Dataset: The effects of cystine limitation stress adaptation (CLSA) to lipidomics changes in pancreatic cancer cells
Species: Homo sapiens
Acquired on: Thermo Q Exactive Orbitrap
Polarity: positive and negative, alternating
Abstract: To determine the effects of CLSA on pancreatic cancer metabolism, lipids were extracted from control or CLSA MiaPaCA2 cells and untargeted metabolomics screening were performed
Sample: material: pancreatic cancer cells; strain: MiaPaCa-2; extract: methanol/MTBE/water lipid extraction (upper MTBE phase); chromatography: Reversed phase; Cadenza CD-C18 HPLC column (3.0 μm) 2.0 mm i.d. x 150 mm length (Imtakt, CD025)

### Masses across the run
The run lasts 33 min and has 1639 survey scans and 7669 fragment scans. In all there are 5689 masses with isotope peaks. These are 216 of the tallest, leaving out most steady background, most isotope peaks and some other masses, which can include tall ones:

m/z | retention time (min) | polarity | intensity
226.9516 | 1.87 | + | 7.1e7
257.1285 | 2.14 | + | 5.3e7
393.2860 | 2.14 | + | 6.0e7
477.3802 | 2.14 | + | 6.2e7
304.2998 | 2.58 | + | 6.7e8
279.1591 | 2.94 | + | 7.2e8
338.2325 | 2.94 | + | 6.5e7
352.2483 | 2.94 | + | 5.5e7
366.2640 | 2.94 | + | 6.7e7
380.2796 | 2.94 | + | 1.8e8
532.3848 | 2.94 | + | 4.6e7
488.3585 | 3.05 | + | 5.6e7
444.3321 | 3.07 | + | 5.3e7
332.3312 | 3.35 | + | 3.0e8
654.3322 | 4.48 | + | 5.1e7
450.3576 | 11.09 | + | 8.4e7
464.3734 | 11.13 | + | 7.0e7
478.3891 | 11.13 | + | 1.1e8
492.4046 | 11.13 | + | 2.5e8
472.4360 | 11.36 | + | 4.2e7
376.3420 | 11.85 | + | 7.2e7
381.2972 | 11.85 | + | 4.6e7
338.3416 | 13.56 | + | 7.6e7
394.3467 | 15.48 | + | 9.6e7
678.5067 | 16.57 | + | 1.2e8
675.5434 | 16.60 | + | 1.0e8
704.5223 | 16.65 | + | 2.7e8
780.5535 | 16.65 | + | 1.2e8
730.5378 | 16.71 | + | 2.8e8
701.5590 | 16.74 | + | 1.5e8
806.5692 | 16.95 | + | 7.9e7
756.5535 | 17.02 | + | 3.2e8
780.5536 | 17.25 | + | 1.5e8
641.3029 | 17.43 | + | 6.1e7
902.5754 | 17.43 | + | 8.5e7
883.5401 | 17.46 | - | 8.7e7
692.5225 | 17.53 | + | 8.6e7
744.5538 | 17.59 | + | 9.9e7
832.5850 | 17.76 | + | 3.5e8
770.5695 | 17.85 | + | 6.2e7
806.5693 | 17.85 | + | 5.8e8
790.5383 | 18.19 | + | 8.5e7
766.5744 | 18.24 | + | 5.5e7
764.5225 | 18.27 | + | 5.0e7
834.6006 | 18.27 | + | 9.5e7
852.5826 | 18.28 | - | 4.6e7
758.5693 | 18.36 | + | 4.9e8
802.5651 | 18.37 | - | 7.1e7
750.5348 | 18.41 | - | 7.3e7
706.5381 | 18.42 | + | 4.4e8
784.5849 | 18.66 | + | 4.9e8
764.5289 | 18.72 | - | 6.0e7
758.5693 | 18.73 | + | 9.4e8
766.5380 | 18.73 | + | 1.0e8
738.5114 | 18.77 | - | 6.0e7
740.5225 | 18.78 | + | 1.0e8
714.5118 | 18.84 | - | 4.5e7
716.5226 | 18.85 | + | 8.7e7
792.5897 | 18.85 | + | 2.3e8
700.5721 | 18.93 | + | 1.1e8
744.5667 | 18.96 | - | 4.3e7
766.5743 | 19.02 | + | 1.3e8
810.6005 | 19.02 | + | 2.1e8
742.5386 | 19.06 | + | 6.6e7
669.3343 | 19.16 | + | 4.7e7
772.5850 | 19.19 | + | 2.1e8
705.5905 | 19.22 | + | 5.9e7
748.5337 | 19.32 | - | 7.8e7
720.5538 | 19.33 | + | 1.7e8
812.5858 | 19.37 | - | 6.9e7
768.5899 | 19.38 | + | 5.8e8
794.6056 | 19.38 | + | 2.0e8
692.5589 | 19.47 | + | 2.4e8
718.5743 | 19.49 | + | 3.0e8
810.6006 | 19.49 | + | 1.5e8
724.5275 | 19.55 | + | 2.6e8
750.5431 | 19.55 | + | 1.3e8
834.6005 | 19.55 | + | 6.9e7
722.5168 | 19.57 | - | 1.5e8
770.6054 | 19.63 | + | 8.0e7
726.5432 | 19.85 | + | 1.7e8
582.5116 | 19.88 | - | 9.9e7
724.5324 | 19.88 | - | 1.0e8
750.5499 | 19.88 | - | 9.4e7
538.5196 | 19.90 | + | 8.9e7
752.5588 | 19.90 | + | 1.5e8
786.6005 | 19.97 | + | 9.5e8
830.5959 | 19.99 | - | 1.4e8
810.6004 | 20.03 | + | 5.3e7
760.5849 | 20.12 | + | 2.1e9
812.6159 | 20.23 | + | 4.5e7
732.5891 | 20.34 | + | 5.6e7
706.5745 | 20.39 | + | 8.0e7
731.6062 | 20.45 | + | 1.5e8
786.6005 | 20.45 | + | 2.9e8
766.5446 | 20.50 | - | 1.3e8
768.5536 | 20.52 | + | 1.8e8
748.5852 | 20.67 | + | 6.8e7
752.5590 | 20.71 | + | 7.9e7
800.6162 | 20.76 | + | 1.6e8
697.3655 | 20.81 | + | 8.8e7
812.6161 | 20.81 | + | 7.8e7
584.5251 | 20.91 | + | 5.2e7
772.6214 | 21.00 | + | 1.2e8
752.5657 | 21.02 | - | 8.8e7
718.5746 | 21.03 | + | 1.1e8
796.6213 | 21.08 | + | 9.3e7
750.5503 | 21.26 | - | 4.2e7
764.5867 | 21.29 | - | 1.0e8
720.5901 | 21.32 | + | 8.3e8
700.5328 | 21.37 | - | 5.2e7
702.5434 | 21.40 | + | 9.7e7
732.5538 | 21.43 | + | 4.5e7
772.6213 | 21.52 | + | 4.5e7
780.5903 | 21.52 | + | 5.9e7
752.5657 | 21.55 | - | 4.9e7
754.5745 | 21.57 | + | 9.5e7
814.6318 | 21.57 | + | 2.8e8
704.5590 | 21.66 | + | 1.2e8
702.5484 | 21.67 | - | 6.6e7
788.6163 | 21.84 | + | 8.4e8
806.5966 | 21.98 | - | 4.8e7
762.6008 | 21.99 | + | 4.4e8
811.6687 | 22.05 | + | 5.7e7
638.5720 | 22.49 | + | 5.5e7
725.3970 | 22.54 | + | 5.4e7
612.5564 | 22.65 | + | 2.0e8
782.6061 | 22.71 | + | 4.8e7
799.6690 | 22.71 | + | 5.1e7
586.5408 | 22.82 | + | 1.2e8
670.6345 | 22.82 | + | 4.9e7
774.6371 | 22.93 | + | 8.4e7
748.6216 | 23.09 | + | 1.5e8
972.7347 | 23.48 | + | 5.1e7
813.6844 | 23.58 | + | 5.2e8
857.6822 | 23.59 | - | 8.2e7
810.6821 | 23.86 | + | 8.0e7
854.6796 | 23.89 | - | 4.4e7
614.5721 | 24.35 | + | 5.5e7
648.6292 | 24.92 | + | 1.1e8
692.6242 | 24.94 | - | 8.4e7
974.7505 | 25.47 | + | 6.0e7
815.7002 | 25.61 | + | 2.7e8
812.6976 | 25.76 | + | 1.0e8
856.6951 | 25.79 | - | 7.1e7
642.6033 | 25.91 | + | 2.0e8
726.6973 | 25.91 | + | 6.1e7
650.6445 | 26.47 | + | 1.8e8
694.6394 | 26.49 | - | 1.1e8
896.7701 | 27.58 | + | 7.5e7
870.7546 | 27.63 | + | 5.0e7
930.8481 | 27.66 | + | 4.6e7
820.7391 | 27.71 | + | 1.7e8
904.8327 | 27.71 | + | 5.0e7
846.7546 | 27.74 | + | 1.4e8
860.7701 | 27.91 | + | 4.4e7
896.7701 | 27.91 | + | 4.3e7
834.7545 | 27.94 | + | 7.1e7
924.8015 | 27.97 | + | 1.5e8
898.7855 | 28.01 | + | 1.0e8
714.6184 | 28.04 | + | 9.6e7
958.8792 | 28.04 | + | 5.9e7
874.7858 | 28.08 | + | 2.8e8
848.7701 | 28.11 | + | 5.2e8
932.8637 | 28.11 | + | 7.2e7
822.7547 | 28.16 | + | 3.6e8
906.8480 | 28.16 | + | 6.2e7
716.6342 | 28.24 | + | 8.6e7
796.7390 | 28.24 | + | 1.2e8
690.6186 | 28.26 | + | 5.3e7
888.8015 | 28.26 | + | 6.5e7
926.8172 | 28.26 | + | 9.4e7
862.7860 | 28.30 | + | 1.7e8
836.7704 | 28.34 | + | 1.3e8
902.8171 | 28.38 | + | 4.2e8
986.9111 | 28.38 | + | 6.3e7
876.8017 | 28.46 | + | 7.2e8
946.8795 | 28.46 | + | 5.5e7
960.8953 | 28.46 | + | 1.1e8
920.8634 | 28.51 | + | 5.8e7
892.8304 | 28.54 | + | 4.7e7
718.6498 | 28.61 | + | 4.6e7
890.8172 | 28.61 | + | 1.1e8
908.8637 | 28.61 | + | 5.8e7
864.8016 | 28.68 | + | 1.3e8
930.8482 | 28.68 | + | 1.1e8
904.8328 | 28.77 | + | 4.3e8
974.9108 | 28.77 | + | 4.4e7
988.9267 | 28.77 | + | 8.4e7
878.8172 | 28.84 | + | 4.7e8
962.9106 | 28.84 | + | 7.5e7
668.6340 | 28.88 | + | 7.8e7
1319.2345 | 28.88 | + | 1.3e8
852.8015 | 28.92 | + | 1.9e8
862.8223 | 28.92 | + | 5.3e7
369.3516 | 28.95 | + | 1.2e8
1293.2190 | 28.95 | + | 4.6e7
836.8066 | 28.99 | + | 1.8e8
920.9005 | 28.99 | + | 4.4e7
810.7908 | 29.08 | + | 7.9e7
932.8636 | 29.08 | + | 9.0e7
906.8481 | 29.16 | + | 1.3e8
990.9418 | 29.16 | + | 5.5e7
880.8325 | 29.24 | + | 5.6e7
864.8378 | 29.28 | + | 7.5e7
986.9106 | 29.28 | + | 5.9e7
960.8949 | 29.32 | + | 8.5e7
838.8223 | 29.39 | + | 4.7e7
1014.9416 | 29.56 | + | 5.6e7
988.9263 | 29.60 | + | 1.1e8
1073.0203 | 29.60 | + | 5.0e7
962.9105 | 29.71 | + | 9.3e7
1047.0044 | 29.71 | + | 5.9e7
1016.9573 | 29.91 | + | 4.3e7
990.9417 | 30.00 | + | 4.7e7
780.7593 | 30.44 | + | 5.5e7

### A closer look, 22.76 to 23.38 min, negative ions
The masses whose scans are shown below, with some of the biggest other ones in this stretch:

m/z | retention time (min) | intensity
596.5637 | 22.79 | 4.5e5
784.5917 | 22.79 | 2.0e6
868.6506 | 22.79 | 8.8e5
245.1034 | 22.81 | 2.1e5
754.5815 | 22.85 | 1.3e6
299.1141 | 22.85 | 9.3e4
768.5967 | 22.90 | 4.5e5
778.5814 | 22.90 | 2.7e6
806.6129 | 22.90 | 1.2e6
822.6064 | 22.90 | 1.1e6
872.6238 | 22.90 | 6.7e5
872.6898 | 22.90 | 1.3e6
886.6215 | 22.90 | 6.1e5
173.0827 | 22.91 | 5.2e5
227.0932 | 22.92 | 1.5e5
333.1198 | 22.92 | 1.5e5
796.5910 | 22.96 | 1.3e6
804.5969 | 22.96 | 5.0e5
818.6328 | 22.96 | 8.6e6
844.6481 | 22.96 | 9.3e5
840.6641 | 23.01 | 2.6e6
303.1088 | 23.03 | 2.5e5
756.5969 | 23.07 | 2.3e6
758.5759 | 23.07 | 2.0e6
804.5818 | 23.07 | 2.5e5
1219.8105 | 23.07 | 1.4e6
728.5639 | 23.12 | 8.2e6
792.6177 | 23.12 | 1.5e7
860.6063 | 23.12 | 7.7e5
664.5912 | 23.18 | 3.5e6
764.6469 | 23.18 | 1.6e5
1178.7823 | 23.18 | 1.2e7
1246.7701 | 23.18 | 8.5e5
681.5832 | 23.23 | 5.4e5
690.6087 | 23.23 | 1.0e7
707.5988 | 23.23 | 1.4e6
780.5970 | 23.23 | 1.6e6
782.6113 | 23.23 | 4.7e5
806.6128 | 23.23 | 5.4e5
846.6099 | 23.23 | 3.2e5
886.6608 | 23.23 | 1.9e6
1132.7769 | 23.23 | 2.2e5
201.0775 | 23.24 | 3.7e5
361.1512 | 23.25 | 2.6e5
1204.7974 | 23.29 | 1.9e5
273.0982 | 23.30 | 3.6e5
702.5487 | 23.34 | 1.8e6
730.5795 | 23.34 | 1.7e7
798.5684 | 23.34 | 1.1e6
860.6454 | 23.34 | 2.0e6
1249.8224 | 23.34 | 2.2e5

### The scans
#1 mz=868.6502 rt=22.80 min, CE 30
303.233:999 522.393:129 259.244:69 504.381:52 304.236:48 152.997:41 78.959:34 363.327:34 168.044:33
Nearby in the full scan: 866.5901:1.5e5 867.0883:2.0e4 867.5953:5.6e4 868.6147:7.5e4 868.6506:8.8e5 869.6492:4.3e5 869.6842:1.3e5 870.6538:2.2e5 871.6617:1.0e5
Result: Tentatively the lipid PC O-40:4 (C48H90NO7P, [M+HCOO]-). Confidence 0.69.
Fragment ions:
152.997 = C3H6O5P-
259.244 = C19H31-
303.233 = C20H31O2-
504.381 = C27H55NO5P-
522.393 = C27H57NO6P-

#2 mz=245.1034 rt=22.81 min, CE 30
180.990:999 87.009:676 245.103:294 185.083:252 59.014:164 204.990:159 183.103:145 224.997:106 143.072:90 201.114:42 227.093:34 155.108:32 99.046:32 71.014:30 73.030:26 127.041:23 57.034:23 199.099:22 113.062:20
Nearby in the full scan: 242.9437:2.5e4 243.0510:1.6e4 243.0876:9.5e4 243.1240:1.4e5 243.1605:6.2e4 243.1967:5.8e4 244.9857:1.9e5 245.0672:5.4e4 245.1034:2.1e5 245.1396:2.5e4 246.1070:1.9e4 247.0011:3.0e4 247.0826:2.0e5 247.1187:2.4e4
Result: The ion is C11H17O6-. The spectrum may be mixed.

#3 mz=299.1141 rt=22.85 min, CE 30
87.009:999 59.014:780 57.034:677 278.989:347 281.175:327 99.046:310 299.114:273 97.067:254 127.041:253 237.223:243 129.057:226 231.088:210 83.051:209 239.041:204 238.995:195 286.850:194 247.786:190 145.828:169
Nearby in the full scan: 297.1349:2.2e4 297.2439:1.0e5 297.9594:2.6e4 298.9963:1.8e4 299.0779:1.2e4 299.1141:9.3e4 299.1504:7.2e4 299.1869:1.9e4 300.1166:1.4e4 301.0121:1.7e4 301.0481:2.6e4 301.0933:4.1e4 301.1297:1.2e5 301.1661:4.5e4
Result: Best ion formula, uncertain: C14H19O7-. Confidence 0.74. The spectrum may be mixed.
Fragment ions:
57.034 = C3H5O-
59.014 = C2H3O2-
83.051 = C5H7O-
87.009 = C3H3O3-
97.067 = C6H9O-
99.046 = C5H7O2-
127.041 = C6H7O3-
129.057 = C6H9O3-
231.088 = C10H15O6-
299.114 = precursor

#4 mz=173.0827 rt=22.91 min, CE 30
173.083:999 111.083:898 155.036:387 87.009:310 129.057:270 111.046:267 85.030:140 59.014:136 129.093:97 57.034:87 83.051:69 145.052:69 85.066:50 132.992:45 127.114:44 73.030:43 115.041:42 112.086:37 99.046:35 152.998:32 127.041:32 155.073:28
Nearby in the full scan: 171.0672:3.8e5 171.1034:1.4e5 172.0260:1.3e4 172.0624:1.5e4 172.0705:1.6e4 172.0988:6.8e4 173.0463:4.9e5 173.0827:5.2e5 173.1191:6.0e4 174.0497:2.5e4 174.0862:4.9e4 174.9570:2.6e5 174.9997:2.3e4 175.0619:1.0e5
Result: Likely formula C8H14O4 ([M-H]-, ion C8H13O4-). Confidence 0.90.
Fragment ions:
57.034 = C3H5O-
59.014 = C2H3O2-
73.030 = C3H5O2-
83.051 = C5H7O-
85.030 = C4H5O2-
85.066 = C5H9O-
87.009 = C3H3O3-
111.046 = C6H7O2-
111.083 = C7H11O-
115.041 = C5H7O3-
129.057 = C6H9O3-
129.093 = C7H13O2-
145.052 = C6H9O4-
173.083 = precursor

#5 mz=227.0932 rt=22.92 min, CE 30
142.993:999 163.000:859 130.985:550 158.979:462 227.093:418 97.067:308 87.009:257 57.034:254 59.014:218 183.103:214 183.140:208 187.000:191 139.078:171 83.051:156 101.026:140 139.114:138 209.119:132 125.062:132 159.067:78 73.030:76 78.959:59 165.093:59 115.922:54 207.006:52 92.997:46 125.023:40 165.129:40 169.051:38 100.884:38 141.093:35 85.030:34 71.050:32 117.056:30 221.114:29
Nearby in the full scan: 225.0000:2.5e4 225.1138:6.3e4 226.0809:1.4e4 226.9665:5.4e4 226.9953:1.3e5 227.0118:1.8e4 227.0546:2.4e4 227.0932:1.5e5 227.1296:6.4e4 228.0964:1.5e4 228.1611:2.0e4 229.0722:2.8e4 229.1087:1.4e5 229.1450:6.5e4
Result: Best ion formula, uncertain: C11H15O5-. Another ion of the same compound would help confirm this. The spectrum may be mixed.

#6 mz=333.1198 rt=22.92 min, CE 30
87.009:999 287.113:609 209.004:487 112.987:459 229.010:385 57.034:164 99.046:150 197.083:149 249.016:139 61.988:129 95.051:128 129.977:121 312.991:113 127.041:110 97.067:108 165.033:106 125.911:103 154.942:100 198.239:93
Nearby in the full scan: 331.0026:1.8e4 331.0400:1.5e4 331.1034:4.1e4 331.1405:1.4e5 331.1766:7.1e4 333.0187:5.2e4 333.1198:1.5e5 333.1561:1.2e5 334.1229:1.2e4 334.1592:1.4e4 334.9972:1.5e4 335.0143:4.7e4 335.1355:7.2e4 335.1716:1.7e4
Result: Best ion formula, uncertain: C14H21O9-. Another ion of the same compound would help confirm this. Confidence 0.61. The spectrum may be mixed.
Fragment ions:
57.034 = C3H5O-
87.009 = C3H3O3-
95.051 = C6H7O-
97.067 = C6H9O-
99.046 = C5H7O2-
197.083 = C10H13O4-
287.113 = C13H19O7-

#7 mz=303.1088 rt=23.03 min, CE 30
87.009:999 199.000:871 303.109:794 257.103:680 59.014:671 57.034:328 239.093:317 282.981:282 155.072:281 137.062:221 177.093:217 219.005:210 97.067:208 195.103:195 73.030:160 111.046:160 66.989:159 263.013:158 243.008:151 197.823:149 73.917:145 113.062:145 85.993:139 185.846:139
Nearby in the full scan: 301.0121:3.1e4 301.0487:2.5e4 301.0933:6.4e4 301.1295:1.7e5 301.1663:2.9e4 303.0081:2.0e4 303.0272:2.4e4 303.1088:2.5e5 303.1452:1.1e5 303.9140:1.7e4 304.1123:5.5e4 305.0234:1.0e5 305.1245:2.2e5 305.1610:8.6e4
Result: The ion is C13H19O8-. Confidence 0.91.
Fragment ions:
57.034 = C3H5O-
59.014 = C2H3O2-
73.030 = C3H5O2-
87.009 = C3H3O3-
97.067 = C6H9O-
111.046 = C6H7O2-
137.062 = C8H9O2-
155.072 = C8H11O3-
177.093 = C11H13O2-
195.103 = C11H15O3-
239.093 = C12H15O5-
257.103 = C12H17O6-
303.109 = precursor

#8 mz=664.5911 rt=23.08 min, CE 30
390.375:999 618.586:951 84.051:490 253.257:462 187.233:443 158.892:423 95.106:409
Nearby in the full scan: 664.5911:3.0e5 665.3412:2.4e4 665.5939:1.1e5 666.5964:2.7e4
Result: Best ion formula, uncertain: C41H78NO5-. Much of the strong signal is not assigned to this ion.

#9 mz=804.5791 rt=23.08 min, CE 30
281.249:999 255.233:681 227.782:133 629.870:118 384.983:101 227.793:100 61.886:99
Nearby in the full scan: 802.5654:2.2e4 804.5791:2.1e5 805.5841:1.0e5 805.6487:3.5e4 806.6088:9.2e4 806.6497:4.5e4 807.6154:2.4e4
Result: Best ion formula, uncertain: C43H83NO10P-. Confidence 0.90. Class: Glycerophospholipids.
Fragment ions:
255.233 = C16H31O2-
281.249 = C18H33O2-

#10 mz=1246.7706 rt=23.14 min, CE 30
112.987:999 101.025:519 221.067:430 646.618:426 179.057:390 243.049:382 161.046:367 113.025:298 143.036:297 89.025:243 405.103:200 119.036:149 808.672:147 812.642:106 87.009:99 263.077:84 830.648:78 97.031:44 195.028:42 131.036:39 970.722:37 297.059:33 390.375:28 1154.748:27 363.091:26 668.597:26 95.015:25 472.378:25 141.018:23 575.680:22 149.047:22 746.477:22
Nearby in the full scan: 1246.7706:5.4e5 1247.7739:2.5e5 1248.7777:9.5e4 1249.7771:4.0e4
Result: Best ion formula, uncertain: C62H111F3NO20-. Confidence 0.86. Class: Sphingolipids. Another ion of the same compound would help confirm this.
Fragment ions:
87.009 = C3H3O3-
89.025 = C3H5O3-
101.025 = C4H5O3-
119.036 = C4H7O4-
161.046 = C6H9O5-
179.057 = C6H11O6-
195.028 = C7H6F3O3-
221.067 = C8H13O7-
243.049 = C8H10F3O5-

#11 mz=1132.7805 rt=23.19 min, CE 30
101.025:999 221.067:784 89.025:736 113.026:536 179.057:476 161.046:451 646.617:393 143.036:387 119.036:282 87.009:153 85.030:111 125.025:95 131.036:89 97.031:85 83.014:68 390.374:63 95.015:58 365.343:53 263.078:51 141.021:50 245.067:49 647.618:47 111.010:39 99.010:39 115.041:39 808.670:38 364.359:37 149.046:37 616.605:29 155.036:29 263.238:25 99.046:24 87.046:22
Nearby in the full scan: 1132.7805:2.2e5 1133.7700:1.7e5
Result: Likely formula C60H111NO18 ([M-H]-, ion C60H110NO18-). Confidence 0.87. Class: Sphingolipids.
Candidates for C60H111NO18 [M-H]-, with the chance of each:
CCCCCCCCC=CCCCCCCCCCCCCCC(=O)NC(COC1OC(CO)C(OC2OC(CO)C(OC3OC(CO)C(O)C(O)C3O)C(O)C2O)C(O)C1O)C(O)C=CCCCCCCCCCCCCC, p=0.13
iGb3Cer d18:1/24:1, CCCCCCCCC=CCCCCCCCCCCCCCC(=O)NC(COC1OC(CO)C(OC2OC(CO)C(O)C(OC3OC(CO)C(O)C(O)C3O)C2O)C(O)C1O)C(O)C=CCCCCCCCCCCCCC, p=0.04
not listed, p=0.83
Fragment ions:
83.014 = C4H3O2-
85.030 = C4H5O2-
87.009 = C3H3O3-
89.025 = C3H5O3-
95.015 = C5H3O2-
97.031 = C5H5O2-
101.025 = C4H5O3-
113.026 = C5H5O3-
119.036 = C4H7O4-
125.025 = C6H5O3-
131.036 = C5H7O4-
143.036 = C6H7O4-
161.046 = C6H9O5-
179.057 = C6H11O6-
221.067 = C8H13O7-
245.067 = C10H13O7-
263.078 = C10H15O8-
365.343 = C24H45O2-
390.374 = C26H48NO-
646.617 = C42H80NO3-

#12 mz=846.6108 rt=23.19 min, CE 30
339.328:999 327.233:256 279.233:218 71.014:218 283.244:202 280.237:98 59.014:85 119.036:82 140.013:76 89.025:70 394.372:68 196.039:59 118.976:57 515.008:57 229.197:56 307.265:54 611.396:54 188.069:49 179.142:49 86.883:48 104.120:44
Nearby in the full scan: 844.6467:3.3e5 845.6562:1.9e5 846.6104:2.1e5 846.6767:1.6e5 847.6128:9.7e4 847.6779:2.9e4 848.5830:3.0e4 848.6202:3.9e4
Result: By mass alone: 89.025 C3H5O3-, 71.014 C3H3O2-, 59.014 C2H3O2-. Formula: undetermined. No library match.

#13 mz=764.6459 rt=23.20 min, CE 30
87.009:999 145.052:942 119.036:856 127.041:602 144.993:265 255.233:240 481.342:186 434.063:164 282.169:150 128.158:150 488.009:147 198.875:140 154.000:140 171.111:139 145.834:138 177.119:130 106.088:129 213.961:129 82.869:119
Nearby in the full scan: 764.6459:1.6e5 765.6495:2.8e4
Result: By mass alone: 127.041 C6H7O3-, 106.088 C4H12NO2-, 87.009 C3H3O3-. Formula: undetermined. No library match.

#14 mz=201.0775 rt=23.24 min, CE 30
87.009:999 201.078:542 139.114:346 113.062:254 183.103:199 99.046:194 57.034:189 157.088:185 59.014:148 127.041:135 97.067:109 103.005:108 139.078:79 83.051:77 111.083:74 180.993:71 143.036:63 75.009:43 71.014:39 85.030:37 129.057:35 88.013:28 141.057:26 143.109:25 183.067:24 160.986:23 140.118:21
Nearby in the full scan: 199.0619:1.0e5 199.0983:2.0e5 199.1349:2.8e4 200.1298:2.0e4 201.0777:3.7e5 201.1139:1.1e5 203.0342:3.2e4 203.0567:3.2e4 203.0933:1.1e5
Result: Best ion formula, uncertain: C9H13O5-. Confidence 0.85.
Fragment ions:
57.034 = C3H5O-
59.014 = C2H3O2-
75.009 = C2H3O3-
83.051 = C5H7O-
87.009 = C3H3O3-
97.067 = C6H9O-
99.046 = C5H7O2-
111.083 = C7H11O-
127.041 = C6H7O3-
143.036 = C6H7O4-
157.088 = C8H13O3-
201.078 = precursor

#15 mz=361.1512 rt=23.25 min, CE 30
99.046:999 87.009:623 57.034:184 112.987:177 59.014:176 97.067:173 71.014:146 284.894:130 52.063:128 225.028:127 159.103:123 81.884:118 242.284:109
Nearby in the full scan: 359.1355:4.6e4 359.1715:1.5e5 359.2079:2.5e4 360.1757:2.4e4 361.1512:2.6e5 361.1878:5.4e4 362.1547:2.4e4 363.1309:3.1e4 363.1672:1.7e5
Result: By mass alone: 87.009 C3H3O3-, 71.014 C3H3O2-, 59.014 C2H3O2-, 57.034 C3H5O-. Formula: undetermined. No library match.

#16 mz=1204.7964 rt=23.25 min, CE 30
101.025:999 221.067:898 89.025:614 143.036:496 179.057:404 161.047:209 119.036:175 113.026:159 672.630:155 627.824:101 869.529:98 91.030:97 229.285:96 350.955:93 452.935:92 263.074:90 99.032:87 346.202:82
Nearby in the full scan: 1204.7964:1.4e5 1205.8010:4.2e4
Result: By mass alone: 91.030 C5H3N2-, 89.025 C3H5O3-. Often a marker: 89.025 (lactate); isomers are possible. Formula: undetermined. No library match.

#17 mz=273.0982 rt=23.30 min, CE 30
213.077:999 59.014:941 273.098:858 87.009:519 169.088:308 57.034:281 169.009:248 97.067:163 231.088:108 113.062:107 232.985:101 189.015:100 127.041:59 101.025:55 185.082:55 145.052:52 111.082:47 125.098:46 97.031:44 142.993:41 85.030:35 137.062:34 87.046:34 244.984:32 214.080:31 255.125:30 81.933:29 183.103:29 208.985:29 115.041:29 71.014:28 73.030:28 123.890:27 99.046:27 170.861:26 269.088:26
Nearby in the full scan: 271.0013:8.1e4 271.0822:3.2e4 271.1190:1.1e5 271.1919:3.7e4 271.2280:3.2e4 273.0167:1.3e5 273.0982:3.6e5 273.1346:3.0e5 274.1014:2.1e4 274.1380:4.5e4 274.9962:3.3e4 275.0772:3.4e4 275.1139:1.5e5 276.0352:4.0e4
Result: The ion is C12H17O7-. Confidence 0.99.
Fragment ions:
57.034 = C3H5O-
59.014 = C2H3O2-
87.009 = C3H3O3-
101.025 = C4H5O3-
111.082 = C7H11O-
113.062 = C6H9O2-
127.041 = C6H7O3-
145.052 = C6H9O4-
169.088 = C9H13O3-
185.082 = C9H13O4-
213.077 = C10H13O5-
231.088 = C10H15O6-
273.098 = precursor

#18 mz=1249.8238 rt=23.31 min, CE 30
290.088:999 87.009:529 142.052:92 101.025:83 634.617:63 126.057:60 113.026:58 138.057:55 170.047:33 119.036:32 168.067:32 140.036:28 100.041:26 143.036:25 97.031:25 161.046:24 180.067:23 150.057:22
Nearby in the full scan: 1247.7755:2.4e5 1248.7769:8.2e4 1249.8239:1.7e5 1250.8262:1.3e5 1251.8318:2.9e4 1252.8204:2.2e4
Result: By mass alone: 142.052 C6H8NO3-, 126.057 C6H8NO2-, 87.009 C3H3O3-. Formula: undetermined. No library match.

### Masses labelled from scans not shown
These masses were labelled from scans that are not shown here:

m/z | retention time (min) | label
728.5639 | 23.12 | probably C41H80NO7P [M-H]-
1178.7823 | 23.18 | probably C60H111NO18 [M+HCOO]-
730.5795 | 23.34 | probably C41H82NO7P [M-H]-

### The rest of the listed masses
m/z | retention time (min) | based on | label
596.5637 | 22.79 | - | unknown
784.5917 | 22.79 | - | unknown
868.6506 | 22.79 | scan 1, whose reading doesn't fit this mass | unknown
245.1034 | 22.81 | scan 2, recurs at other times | probably C11H17O6- (the spectrum may be mixed) (perhaps background, or a peak's tail)
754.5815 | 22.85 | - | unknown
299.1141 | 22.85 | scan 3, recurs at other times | tentatively C14H19O7- (the spectrum may be mixed) (perhaps background, or a peak's tail)
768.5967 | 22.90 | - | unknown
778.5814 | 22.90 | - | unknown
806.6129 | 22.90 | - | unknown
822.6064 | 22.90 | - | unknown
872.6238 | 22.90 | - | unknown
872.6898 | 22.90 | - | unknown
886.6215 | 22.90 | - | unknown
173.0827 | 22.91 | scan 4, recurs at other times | probably C8H14O4 [M-H]- (perhaps background, or a peak's tail)
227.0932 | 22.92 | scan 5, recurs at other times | tentatively C11H15O5- (the spectrum may be mixed) (perhaps background, or a peak's tail)
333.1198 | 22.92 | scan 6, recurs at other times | tentatively C14H21O9- (the spectrum may be mixed) (perhaps background, or a peak's tail)
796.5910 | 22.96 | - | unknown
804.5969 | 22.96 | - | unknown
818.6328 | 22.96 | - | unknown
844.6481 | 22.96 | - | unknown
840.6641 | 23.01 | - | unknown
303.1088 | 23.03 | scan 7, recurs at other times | C13H19O8- (perhaps background, or a peak's tail)
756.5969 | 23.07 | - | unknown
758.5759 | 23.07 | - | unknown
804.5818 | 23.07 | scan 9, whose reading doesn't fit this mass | unknown
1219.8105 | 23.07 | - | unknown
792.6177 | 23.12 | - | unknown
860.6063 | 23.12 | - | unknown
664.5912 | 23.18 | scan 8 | tentatively C41H78NO5- (the spectrum may be mixed)
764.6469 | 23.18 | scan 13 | unknown
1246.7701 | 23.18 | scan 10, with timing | tentatively C62H111F3NO20-, though it may just be [M+HCOO+HCOONa]- of the molecule that gives 1178.7823 (C60H111NO18)
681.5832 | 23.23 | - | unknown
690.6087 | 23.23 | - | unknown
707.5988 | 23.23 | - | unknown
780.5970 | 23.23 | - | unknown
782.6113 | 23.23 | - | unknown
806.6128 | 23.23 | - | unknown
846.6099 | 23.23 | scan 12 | unknown
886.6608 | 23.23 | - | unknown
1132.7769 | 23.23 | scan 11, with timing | probably [M-H]- of the molecule that gives 1178.7823 (C60H111NO18)
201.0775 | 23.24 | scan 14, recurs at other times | tentatively C9H13O5- (perhaps background, or a peak's tail)
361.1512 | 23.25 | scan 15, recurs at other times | unknown (perhaps background, or a peak's tail)
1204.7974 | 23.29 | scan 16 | unknown
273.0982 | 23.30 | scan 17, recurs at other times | C12H17O7- (perhaps background, or a peak's tail)
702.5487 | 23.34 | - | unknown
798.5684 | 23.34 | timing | probably [M-H+HCOONa]- of the molecule that gives 730.5795 (C41H82NO7P)
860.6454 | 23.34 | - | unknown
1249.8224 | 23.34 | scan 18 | unknown

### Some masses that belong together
- At 23.18 min, 2 masses probably come from one molecule, C60H111NO18: 1178.7823 [M+HCOO]- and 1132.7769 [M-H]-.
- At 23.34 min, 2 masses probably come from one molecule, C41H82NO7P: 730.5795 [M-H]- and 798.5684 [M-H+HCOONa]-.